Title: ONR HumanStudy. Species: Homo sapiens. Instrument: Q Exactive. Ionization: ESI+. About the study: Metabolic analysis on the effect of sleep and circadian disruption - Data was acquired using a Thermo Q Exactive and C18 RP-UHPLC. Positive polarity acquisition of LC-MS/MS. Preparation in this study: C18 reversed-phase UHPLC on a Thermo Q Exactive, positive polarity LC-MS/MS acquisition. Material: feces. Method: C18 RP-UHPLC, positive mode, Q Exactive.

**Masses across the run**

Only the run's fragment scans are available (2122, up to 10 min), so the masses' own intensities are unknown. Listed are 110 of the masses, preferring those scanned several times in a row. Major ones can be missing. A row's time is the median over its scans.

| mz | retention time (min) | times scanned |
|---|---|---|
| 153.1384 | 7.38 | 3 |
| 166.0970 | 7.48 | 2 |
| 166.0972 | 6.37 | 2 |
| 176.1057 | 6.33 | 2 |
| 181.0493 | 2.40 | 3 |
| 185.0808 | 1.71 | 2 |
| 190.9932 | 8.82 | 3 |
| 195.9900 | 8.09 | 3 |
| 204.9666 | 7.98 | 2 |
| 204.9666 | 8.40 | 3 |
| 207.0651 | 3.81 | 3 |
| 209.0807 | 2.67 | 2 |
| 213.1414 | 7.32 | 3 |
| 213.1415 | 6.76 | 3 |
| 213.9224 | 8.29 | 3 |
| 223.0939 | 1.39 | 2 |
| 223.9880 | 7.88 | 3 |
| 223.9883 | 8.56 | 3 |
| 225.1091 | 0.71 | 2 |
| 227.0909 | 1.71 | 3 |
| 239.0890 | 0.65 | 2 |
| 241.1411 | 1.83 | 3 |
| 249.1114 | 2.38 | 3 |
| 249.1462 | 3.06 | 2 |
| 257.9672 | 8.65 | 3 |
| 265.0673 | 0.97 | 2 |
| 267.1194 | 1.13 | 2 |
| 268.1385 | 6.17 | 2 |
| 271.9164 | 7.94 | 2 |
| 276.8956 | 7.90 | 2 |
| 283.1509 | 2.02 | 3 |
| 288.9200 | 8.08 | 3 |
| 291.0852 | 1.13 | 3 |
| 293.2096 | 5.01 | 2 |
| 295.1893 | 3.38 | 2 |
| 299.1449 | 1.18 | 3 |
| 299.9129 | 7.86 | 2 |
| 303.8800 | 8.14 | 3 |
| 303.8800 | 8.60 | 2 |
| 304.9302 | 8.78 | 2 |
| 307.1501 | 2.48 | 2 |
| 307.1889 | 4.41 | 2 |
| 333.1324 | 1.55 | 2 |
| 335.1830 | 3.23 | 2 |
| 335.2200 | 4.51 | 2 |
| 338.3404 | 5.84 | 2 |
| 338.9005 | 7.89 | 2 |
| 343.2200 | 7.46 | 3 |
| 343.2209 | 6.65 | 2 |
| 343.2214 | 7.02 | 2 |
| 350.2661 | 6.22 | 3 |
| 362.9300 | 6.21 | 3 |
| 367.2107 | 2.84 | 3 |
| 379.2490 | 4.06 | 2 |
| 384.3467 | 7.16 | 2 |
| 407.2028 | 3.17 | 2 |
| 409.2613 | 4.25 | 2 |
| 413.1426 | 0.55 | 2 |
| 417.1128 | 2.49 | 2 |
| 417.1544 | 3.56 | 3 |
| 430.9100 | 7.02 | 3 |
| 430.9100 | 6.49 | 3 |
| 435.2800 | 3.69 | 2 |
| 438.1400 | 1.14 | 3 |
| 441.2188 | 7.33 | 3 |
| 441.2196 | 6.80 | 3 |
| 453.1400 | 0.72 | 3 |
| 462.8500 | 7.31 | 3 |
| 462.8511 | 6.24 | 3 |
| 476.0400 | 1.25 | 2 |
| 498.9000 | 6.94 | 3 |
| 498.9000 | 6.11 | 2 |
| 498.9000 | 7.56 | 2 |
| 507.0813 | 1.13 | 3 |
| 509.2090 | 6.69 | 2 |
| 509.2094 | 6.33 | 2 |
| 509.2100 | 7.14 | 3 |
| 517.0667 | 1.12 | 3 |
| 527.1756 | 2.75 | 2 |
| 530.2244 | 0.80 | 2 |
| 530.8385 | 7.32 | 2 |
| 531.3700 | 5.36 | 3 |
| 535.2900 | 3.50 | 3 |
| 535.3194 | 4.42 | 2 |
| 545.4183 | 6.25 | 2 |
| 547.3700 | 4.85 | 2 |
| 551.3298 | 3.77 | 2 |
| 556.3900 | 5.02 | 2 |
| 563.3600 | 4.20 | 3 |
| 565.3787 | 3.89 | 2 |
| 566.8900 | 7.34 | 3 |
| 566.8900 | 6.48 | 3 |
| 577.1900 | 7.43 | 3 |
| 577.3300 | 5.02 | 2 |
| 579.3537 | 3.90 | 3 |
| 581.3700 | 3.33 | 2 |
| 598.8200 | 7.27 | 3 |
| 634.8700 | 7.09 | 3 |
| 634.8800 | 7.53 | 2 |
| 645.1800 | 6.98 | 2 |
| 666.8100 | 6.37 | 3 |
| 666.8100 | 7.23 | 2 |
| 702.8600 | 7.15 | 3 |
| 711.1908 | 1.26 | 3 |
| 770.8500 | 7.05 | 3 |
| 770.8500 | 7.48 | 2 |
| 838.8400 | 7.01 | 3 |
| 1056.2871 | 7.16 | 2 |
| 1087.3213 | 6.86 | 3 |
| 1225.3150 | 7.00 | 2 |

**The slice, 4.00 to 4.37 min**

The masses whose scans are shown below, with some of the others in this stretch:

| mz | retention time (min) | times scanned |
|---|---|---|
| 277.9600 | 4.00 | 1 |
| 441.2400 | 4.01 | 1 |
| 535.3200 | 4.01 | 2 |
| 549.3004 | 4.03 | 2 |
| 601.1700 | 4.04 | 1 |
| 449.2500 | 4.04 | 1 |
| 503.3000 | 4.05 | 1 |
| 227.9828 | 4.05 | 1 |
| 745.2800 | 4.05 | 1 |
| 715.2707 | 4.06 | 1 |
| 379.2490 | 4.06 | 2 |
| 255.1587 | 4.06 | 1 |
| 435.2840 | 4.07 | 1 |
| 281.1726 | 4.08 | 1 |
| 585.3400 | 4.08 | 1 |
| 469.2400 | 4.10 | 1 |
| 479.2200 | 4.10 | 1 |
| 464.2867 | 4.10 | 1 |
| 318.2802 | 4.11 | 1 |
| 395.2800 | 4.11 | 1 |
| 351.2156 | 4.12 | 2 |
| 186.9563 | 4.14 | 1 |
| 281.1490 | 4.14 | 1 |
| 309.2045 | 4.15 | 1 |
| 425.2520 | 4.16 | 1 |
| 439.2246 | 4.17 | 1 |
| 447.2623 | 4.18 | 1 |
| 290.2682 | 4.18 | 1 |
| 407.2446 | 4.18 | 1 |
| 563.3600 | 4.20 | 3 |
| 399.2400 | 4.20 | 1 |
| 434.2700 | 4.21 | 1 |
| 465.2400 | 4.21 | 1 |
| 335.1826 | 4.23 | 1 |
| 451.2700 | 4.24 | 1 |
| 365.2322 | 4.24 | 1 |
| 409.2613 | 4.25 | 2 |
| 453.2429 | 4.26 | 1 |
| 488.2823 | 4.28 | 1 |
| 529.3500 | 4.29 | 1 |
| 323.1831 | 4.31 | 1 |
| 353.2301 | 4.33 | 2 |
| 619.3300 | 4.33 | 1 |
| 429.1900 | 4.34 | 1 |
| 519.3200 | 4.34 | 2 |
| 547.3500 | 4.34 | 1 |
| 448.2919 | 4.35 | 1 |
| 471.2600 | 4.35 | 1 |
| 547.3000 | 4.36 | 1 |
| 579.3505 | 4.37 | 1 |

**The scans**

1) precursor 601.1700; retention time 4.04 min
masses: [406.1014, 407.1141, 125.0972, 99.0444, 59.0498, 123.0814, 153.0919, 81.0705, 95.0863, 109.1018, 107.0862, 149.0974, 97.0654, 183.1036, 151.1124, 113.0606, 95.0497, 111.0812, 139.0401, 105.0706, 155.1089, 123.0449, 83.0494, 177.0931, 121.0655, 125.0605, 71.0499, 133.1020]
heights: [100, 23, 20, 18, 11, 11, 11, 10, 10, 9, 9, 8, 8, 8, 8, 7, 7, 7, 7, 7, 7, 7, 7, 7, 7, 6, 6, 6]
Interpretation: Low-mass fragments fit 151.1124 C10H15O+, 133.1020 C10H13+, 125.0972 C8H13O+, 125.0605 C7H9O2+, 123.0814 C8H11O+, 123.0449 C7H7O2+, 121.0655 C8H9O+, 113.0606 C6H9O2+, 111.0812 C7H11O+, 109.1018 C8H13+, 107.0862 C8H11+, 105.0706 C8H9+, 97.0654 C6H9O+, 95.0863 C7H11+, 95.0497 C6H7O+, 81.0705 C6H9+, 71.0499 C4H7O+, 59.0498 C3H7O+. No formula scored well. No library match.

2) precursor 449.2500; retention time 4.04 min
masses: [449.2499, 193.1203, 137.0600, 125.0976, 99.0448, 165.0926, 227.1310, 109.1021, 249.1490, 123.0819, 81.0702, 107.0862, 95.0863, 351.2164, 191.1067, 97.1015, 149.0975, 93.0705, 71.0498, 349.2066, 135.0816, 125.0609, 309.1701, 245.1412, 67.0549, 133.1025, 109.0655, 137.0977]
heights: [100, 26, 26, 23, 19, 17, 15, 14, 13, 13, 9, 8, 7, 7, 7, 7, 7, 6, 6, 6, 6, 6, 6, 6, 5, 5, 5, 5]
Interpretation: Ion C23H38NaO7+, likely [M+Na]+ of C23H38O7; structure open. This scan alone may not settle the call.
Peak assignments: 67.0549 C5H7+; 71.0498 C4H7O+; 81.0702 C6H9+; 93.0705 C7H9+; 95.0863 C7H11+; 97.1015 C7H13+; 99.0448 C5H7O2+; 107.0862 C8H11+; 109.0655 C7H9O+; 109.1021 C8H13+; 125.0609 C7H9O2+; 135.0816 C9H11O+; 137.0600 C8H9O2+; 191.1067 C12H15O2+; 193.1203 C10H18NaO2+; 249.1490 C15H21O3+; 309.1701 C17H25O5+; 449.2499 C23H38NaO7+ (precursor)

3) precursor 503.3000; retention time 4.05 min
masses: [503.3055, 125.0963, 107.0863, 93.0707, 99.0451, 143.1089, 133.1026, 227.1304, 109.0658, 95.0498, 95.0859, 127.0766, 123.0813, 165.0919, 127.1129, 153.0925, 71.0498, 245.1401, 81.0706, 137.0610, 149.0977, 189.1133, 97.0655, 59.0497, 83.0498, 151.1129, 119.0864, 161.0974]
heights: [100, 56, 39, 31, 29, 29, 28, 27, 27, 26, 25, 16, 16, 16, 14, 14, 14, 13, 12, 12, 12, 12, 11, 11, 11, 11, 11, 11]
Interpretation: Low-mass fragments fit 151.1129 C10H15O+, 127.1129 C8H15O+, 127.0766 C7H11O2+, 123.0813 C8H11O+, 119.0864 C9H11+, 109.0658 C7H9O+, 107.0863 C8H11+, 99.0451 C5H7O2+, 97.0655 C6H9O+, 95.0859 C7H11+, 95.0498 C6H7O+, 93.0707 C7H9+, 83.0498 C5H7O+, 81.0706 C6H9+, 71.0498 C4H7O+, 59.0497 C3H7O+. No formula scored well. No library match.

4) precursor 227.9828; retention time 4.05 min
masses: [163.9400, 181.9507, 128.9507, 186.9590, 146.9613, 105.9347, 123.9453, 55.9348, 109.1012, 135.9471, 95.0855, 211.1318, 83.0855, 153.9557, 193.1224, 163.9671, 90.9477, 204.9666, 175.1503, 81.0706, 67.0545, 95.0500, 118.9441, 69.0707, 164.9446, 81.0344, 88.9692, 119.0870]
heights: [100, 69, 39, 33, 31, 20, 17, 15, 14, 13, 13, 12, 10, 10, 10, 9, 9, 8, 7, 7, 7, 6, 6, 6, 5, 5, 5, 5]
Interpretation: Reads as inorganic or metal-containing ion.

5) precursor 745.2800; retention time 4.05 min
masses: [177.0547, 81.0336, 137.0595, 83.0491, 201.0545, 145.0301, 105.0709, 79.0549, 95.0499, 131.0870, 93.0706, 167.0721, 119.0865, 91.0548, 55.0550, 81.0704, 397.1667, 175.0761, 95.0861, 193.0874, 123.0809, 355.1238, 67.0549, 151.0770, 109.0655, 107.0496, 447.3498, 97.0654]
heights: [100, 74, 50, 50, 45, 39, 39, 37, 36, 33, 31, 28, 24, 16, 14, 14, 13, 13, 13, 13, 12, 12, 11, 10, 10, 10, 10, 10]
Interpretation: Low-mass fragments fit 119.0865 C9H11+, 109.0655 C7H9O+, 105.0709 C8H9+, 97.0654 C6H9O+, 95.0861 C7H11+, 95.0499 C6H7O+, 93.0706 C7H9+, 91.0548 C7H7+, 81.0704 C6H9+, 79.0549 C6H7+, 67.0549 C5H7+, 55.0550 C4H7+. Commonly read as 91.0548 (benzyl or tropylium), though other structures fit. No formula scored well. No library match.

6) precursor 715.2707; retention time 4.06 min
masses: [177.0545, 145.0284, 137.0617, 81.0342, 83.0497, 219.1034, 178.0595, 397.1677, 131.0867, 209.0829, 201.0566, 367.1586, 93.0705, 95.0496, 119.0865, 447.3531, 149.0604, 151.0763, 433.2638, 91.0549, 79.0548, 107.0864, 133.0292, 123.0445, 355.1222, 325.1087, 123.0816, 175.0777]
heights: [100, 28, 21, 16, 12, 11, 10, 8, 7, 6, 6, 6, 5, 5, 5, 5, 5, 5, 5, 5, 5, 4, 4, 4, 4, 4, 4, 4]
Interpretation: Low-mass fragments fit 131.0867 C10H11+, 119.0865 C9H11+, 93.0705 C7H9+, 81.0342 C5H5O+. No formula scored well. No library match.

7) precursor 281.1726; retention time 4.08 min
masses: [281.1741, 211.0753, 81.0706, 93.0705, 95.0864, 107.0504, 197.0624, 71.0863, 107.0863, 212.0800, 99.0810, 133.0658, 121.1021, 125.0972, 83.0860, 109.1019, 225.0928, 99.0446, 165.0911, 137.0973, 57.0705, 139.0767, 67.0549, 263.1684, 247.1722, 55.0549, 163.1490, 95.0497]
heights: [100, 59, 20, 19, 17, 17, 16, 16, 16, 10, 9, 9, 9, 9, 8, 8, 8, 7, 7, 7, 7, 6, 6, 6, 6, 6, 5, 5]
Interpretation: Ion C14H26NaO4+, likely [M+Na]+ of C14H26O4; structure open. This scan alone may not settle the call.
Peak assignments: 55.0549 C4H7+; 57.0705 C4H9+; 67.0549 C5H7+; 71.0863 C5H11+; 81.0706 C6H9+; 83.0860 C6H11+; 93.0705 C7H9+; 95.0497 C6H7O+; 95.0864 C7H11+; 99.0446 C5H7O2+; 99.0810 C6H11O+; 107.0504 C7H7O+; 107.0863 C8H11+; 109.1019 C8H13+; 121.1021 C9H13+; 125.0972 C8H13O+; 133.0658 C9H9O+; 163.1490 C12H19+; 281.1741 C14H26NaO4+ (precursor)
Possible structures for C14H26O4 [M+Na]+ (probability): Tetradecanedioic acid, O=C(O)CCCCCCCCCCCCC(=O)O (14%); something else (86%)

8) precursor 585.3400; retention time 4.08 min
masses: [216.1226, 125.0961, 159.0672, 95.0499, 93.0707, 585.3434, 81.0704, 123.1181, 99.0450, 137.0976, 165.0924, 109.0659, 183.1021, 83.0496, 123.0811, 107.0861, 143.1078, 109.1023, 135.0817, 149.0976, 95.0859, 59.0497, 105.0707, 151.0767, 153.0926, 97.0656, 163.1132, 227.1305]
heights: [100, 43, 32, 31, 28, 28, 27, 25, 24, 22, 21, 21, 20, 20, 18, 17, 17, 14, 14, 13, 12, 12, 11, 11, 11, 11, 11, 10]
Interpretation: Low-mass fragments fit 143.1078 C8H15O2+, 123.0811 C8H11O+, 109.1023 C8H13+, 109.0659 C7H9O+, 107.0861 C8H11+, 105.0707 C8H9+, 99.0450 C5H7O2+, 97.0656 C6H9O+, 95.0859 C7H11+, 95.0499 C6H7O+, 93.0707 C7H9+, 81.0704 C6H9+, 59.0497 C3H7O+. No formula scored well. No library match.

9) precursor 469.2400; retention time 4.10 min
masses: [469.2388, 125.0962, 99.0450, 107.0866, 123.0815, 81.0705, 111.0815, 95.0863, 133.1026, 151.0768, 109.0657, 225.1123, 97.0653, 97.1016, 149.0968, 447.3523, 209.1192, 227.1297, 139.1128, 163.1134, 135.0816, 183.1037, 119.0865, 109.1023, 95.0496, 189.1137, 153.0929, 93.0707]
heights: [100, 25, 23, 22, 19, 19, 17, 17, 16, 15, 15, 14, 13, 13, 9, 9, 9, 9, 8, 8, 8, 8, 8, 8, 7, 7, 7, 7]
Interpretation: Ion formula probably C22H38NaO9+.
Peak assignments: 81.0705 C6H9+; 93.0707 C7H9+; 95.0496 C6H7O+; 95.0863 C7H11+; 97.0653 C6H9O+; 97.1016 C7H13+; 99.0450 C5H7O2+; 107.0866 C8H11+; 109.0657 C7H9O+; 109.1023 C8H13+; 111.0815 C7H11O+; 119.0865 C9H11+; 123.0815 C8H11O+; 125.0962 C8H13O+; 135.0816 C9H11O+; 139.1128 C9H15O+; 149.0968 C10H13O+; 225.1123 C12H17O4+; 469.2388 C22H38NaO9+ (precursor)

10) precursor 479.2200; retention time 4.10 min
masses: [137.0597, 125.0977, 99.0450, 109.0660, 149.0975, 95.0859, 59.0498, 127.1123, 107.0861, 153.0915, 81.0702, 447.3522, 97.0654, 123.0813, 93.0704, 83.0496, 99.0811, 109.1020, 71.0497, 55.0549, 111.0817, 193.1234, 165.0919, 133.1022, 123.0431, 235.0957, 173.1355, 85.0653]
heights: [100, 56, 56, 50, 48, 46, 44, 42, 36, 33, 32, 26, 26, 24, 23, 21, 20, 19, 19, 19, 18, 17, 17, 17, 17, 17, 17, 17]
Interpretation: Low-mass fragments fit 133.1022 C10H13+, 127.1123 C8H15O+, 123.0813 C8H11O+, 109.1020 C8H13+, 109.0660 C7H9O+, 107.0861 C8H11+, 99.0811 C6H11O+, 99.0450 C5H7O2+, 97.0654 C6H9O+, 95.0859 C7H11+, 93.0704 C7H9+, 81.0702 C6H9+, 59.0498 C3H7O+, 55.0549 C4H7+. No formula scored well. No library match.

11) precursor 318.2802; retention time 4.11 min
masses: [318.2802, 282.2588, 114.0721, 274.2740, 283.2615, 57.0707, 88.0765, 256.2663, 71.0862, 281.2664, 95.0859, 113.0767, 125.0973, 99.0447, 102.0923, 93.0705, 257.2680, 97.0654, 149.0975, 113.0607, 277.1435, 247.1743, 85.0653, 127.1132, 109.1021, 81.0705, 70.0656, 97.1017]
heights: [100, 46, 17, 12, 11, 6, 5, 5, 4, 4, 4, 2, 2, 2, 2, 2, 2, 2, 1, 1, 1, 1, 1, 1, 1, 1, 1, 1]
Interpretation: Neutral losses: 2 H2O to 282.2588. Low-mass fragments fit 95.0859 C7H11+, 88.0765 C4H10NO+, 71.0862 C5H11+, 57.0707 C4H9+. No formula scored well. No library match.

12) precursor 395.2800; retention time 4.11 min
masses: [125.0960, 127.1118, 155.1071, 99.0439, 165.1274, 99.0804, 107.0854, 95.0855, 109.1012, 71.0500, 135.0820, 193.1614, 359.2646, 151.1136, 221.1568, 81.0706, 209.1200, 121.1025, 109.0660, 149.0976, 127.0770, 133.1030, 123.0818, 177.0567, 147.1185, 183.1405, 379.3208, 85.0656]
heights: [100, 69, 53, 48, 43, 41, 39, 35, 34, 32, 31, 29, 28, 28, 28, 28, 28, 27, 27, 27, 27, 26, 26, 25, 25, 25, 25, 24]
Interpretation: Low-mass fragments fit 109.1012 C8H13+, 109.0660 C7H9O+, 107.0854 C8H11+, 95.0855 C7H11+, 85.0656 C5H9O+, 81.0706 C6H9+, 71.0500 C4H7O+. No formula scored well. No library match. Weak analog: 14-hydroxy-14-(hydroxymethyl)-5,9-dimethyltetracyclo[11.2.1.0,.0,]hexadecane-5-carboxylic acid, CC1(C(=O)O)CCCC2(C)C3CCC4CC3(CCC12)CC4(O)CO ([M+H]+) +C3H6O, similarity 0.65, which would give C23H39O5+.

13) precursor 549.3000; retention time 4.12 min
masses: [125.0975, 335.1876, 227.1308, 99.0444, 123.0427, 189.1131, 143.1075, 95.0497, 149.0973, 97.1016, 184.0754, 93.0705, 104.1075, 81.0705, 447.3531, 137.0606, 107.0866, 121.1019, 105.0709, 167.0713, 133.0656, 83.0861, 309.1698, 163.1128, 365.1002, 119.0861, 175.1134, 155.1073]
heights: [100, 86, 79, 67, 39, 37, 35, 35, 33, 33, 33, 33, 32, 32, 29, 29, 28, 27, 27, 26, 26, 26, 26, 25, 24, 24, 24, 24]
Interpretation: Low-mass fragments fit 163.1128 C11H15O+, 155.1073 C9H15O2+, 143.1075 C8H15O2+, 121.1019 C9H13+, 119.0861 C9H11+, 107.0866 C8H11+, 105.0709 C8H9+, 104.1075 C5H14NO+, 97.1016 C7H13+, 93.0705 C7H9+, 83.0861 C6H11+, 81.0705 C6H9+. Commonly read as 104.1075 (choline), though other structures fit. No formula scored well. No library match.

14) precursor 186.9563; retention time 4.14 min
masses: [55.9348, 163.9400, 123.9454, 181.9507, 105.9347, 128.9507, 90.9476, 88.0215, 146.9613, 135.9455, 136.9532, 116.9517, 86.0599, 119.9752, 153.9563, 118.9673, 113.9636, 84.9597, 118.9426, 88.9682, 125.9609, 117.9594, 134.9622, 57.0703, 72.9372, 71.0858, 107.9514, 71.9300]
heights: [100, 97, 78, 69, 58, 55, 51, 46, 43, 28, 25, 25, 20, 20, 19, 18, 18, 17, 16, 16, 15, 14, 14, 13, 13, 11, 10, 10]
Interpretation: Reads as inorganic or metal-containing ion.

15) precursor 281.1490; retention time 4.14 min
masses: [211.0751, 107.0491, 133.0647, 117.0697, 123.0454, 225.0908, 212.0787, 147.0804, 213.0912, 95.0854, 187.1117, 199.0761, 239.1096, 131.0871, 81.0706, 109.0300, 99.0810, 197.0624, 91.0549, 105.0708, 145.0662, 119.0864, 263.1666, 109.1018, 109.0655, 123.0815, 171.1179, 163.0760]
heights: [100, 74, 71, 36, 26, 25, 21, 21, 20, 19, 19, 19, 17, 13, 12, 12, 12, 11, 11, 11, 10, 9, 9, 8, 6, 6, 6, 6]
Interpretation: Low-mass fragments fit 123.0815 C8H11O+, 119.0864 C9H11+, 117.0697 C9H9+, 109.1018 C8H13+, 109.0655 C7H9O+, 105.0708 C8H9+, 99.0810 C6H11O+, 95.0854 C7H11+, 91.0549 C7H7+, 81.0706 C6H9+. Tentative formulas, best first: C14H21N2O4+, score 0.10. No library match.

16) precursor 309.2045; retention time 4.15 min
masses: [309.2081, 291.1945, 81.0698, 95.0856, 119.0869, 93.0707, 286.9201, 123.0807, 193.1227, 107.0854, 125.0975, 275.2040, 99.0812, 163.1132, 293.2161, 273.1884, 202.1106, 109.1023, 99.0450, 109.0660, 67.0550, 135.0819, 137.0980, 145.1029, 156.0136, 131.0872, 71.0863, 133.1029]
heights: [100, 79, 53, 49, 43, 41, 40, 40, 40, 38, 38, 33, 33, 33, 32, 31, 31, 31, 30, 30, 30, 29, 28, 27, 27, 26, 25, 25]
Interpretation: Ion formula probably C18H29O4+.
Peak assignments: 67.0550 C5H7+; 71.0863 C5H11+; 81.0698 C6H9+; 93.0707 C7H9+; 95.0856 C7H11+; 99.0450 C5H7O2+; 99.0812 C6H11O+; 107.0854 C8H11+; 109.0660 C7H9O+; 109.1023 C8H13+; 123.0807 C8H11O+; 193.1227 C12H17O2+; 291.1945 C18H27O3+ (H2O lost); 309.2081 C18H29O4+ (precursor)

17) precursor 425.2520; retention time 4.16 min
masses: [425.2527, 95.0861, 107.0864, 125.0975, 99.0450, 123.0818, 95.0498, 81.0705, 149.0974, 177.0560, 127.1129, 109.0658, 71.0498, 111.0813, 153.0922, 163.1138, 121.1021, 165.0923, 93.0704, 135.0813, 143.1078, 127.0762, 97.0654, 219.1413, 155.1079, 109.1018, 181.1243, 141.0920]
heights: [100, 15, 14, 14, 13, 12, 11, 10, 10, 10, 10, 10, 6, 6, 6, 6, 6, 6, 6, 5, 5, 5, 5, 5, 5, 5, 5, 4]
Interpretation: Ion formula probably C23H37O7+. This scan alone may not settle the call.
Peak assignments: 71.0498 C4H7O+; 81.0705 C6H9+; 93.0704 C7H9+; 95.0498 C6H7O+; 95.0861 C7H11+; 97.0654 C6H9O+; 99.0450 C5H7O2+; 107.0864 C8H11+; 109.0658 C7H9O+; 109.1018 C8H13+; 111.0813 C7H11O+; 121.1021 C9H13+; 127.0762 C7H11O2+; 127.1129 C8H15O+; 135.0813 C9H11O+; 141.0920 C8H13O2+; 143.1078 C8H15O2+; 153.0922 C9H13O2+; 425.2527 C23H37O7+ (precursor)

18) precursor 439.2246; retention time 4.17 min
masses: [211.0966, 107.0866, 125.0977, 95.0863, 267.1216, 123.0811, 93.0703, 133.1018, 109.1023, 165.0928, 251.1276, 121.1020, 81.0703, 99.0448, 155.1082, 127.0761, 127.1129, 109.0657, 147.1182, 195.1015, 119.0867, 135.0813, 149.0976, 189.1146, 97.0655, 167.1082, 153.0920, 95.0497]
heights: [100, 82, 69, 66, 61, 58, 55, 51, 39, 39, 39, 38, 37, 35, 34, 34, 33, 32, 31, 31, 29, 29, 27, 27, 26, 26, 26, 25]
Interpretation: Low-mass fragments fit 135.0813 C9H11O+, 133.1018 C10H13+, 127.1129 C8H15O+, 127.0761 C7H11O2+, 123.0811 C8H11O+, 121.1020 C9H13+, 119.0867 C9H11+, 109.1023 C8H13+, 109.0657 C7H9O+, 107.0866 C8H11+, 99.0448 C5H7O2+, 97.0655 C6H9O+, 95.0863 C7H11+, 93.0703 C7H9+, 81.0703 C6H9+. No formula scored well. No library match.

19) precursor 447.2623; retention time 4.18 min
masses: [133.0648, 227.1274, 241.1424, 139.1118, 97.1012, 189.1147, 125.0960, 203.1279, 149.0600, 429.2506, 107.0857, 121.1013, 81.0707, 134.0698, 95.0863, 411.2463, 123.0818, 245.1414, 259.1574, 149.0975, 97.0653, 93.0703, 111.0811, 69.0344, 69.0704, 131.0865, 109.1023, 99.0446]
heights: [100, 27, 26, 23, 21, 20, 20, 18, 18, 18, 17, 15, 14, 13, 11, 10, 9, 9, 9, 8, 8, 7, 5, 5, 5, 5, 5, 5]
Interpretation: Ion formula probably C22H39O9+.
Peak assignments: 69.0344 C4H5O+; 69.0704 C5H9+; 81.0707 C6H9+; 93.0703 C7H9+; 95.0863 C7H11+; 97.0653 C6H9O+; 97.1012 C7H13+; 99.0446 C5H7O2+; 107.0857 C8H11+; 109.1023 C8H13+; 111.0811 C7H11O+; 121.1013 C9H13+; 125.0960 C8H13O+; 131.0865 C10H11+; 133.0648 C9H9O+; 139.1118 C9H15O+; 149.0600 C9H9O2+; 203.1279 C10H19O4+; 227.1274 C12H19O4+; 241.1424 C13H21O4+; 429.2506 C22H37O8+ (H2O lost)

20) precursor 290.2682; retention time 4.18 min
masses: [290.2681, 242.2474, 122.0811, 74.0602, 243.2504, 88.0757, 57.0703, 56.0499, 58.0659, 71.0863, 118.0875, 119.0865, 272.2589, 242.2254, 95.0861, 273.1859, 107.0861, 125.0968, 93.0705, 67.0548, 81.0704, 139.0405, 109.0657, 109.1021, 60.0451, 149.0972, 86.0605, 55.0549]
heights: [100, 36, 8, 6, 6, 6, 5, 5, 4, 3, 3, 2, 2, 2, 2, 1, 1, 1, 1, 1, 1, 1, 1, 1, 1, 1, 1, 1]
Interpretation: Ion C16H36NO3+, likely [M+H]+ of C16H35NO3; structure open. Likely class: Organonitrogen compounds.
Peak assignments: 56.0499 C3H6N+; 57.0703 C4H9+; 58.0659 C3H8N+; 71.0863 C5H11+; 74.0602 C3H8NO+; 88.0757 C4H10NO+; 95.0861 C7H11+; 119.0865 C9H11+; 122.0811 C4H12NO3+; 242.2474 C15H32NO+ (CH4O2 lost); 272.2589 C16H34NO2+ (H2O lost); 290.2681 C16H36NO3+ (precursor)
Possible structures for C16H35NO3 [M+H]+ (probability): N,N-bis(2-hydroxyethyl)dodecan-1-amine oxide, CCCCCCCCCCCC[N+]([O-])(CCO)CCO (49%); something else (51%)

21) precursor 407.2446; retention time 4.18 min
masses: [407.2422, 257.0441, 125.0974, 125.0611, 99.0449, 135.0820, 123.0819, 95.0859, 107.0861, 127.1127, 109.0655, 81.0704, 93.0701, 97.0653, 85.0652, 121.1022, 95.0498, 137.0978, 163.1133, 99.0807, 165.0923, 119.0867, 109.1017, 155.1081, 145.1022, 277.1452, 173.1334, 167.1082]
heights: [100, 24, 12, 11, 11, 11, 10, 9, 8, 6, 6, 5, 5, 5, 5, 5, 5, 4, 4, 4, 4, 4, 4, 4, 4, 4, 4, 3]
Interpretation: Ion formula probably C23H35O6+. Another ion of the same compound would help confirm this.
Peak assignments: 81.0704 C6H9+; 85.0652 C5H9O+; 93.0701 C7H9+; 95.0498 C6H7O+; 95.0859 C7H11+; 97.0653 C6H9O+; 99.0449 C5H7O2+; 99.0807 C6H11O+; 107.0861 C8H11+; 109.0655 C7H9O+; 109.1017 C8H13+; 119.0867 C9H11+; 121.1022 C9H13+; 127.1127 C8H15O+; 145.1022 C11H13+; 173.1334 C13H17+; 277.1452 C16H21O4+; 407.2422 C23H35O6+ (precursor)

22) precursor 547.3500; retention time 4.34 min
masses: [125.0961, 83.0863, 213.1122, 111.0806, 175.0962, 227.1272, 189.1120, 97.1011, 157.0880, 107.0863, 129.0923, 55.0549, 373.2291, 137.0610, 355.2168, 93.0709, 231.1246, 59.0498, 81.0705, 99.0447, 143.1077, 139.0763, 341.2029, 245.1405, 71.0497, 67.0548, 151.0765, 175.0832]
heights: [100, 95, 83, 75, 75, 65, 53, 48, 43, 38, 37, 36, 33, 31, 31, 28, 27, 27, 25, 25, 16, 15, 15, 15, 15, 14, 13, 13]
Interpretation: Low-mass fragments fit 151.0765 C9H11O2+, 143.1077 C8H15O2+, 107.0863 C8H11+, 99.0447 C5H7O2+, 97.1011 C7H13+, 93.0709 C7H9+, 83.0863 C6H11+, 81.0705 C6H9+, 67.0548 C5H7+, 59.0498 C3H7O+, 55.0549 C4H7+. Tentative formulas, best first: C27H52N2O7P+, score 0.11. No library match.

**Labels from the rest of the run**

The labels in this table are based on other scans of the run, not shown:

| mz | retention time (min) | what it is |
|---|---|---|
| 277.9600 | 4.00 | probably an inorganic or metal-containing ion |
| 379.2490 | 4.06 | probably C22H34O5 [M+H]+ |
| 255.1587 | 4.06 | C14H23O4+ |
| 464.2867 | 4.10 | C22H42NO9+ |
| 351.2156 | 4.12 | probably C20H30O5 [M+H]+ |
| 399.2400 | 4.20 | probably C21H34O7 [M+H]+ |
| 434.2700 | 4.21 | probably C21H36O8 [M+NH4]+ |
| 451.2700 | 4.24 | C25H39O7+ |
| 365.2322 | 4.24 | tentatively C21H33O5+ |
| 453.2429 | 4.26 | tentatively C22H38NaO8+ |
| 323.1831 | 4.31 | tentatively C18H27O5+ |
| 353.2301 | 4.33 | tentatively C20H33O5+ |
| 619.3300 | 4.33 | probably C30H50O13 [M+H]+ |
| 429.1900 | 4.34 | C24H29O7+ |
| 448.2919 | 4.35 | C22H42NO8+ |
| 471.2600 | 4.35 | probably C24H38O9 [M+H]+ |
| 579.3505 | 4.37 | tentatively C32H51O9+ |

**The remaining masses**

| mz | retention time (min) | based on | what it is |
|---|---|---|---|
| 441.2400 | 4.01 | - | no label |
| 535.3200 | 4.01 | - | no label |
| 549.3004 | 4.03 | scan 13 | no label |
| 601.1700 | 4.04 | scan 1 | no label |
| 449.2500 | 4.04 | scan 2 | probably C23H38O7 [M+Na]+ |
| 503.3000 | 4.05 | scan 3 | no label |
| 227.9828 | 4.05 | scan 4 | probably an inorganic or metal-containing ion |
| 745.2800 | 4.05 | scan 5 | no label |
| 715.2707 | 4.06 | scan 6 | no label |
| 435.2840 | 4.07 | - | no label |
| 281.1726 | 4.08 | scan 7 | probably C14H26O4 [M+Na]+ |
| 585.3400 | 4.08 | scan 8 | no label |
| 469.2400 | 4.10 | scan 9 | tentatively C22H38NaO9+ |
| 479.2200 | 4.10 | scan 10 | no label |
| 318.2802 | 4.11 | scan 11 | no label |
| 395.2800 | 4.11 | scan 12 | no label |
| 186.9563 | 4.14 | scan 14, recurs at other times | probably an inorganic or metal-containing ion (perhaps background, or a peak's tail) |
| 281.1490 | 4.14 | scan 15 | no label |
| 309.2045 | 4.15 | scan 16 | tentatively C18H29O4+ |
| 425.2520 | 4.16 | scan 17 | tentatively C23H37O7+ |
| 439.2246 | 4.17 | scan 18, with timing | probably [M+Na]+ of the molecule that gives 434.2700 (C21H36O8) |
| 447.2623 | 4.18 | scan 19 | tentatively C22H39O9+ |
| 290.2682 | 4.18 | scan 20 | probably C16H35NO3 [M+H]+ |
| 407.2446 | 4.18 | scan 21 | tentatively C23H35O6+ |
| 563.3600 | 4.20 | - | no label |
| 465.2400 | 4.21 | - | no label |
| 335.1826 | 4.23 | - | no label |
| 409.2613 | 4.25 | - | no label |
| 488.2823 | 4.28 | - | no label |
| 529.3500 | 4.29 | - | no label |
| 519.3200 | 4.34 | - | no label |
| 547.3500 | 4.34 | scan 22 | no label |
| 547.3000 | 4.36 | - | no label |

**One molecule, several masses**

- At 4.21 min, 2 masses probably come from one molecule, C21H36O8: 434.2700 [M+NH4]+ and 439.2246 [M+Na]+.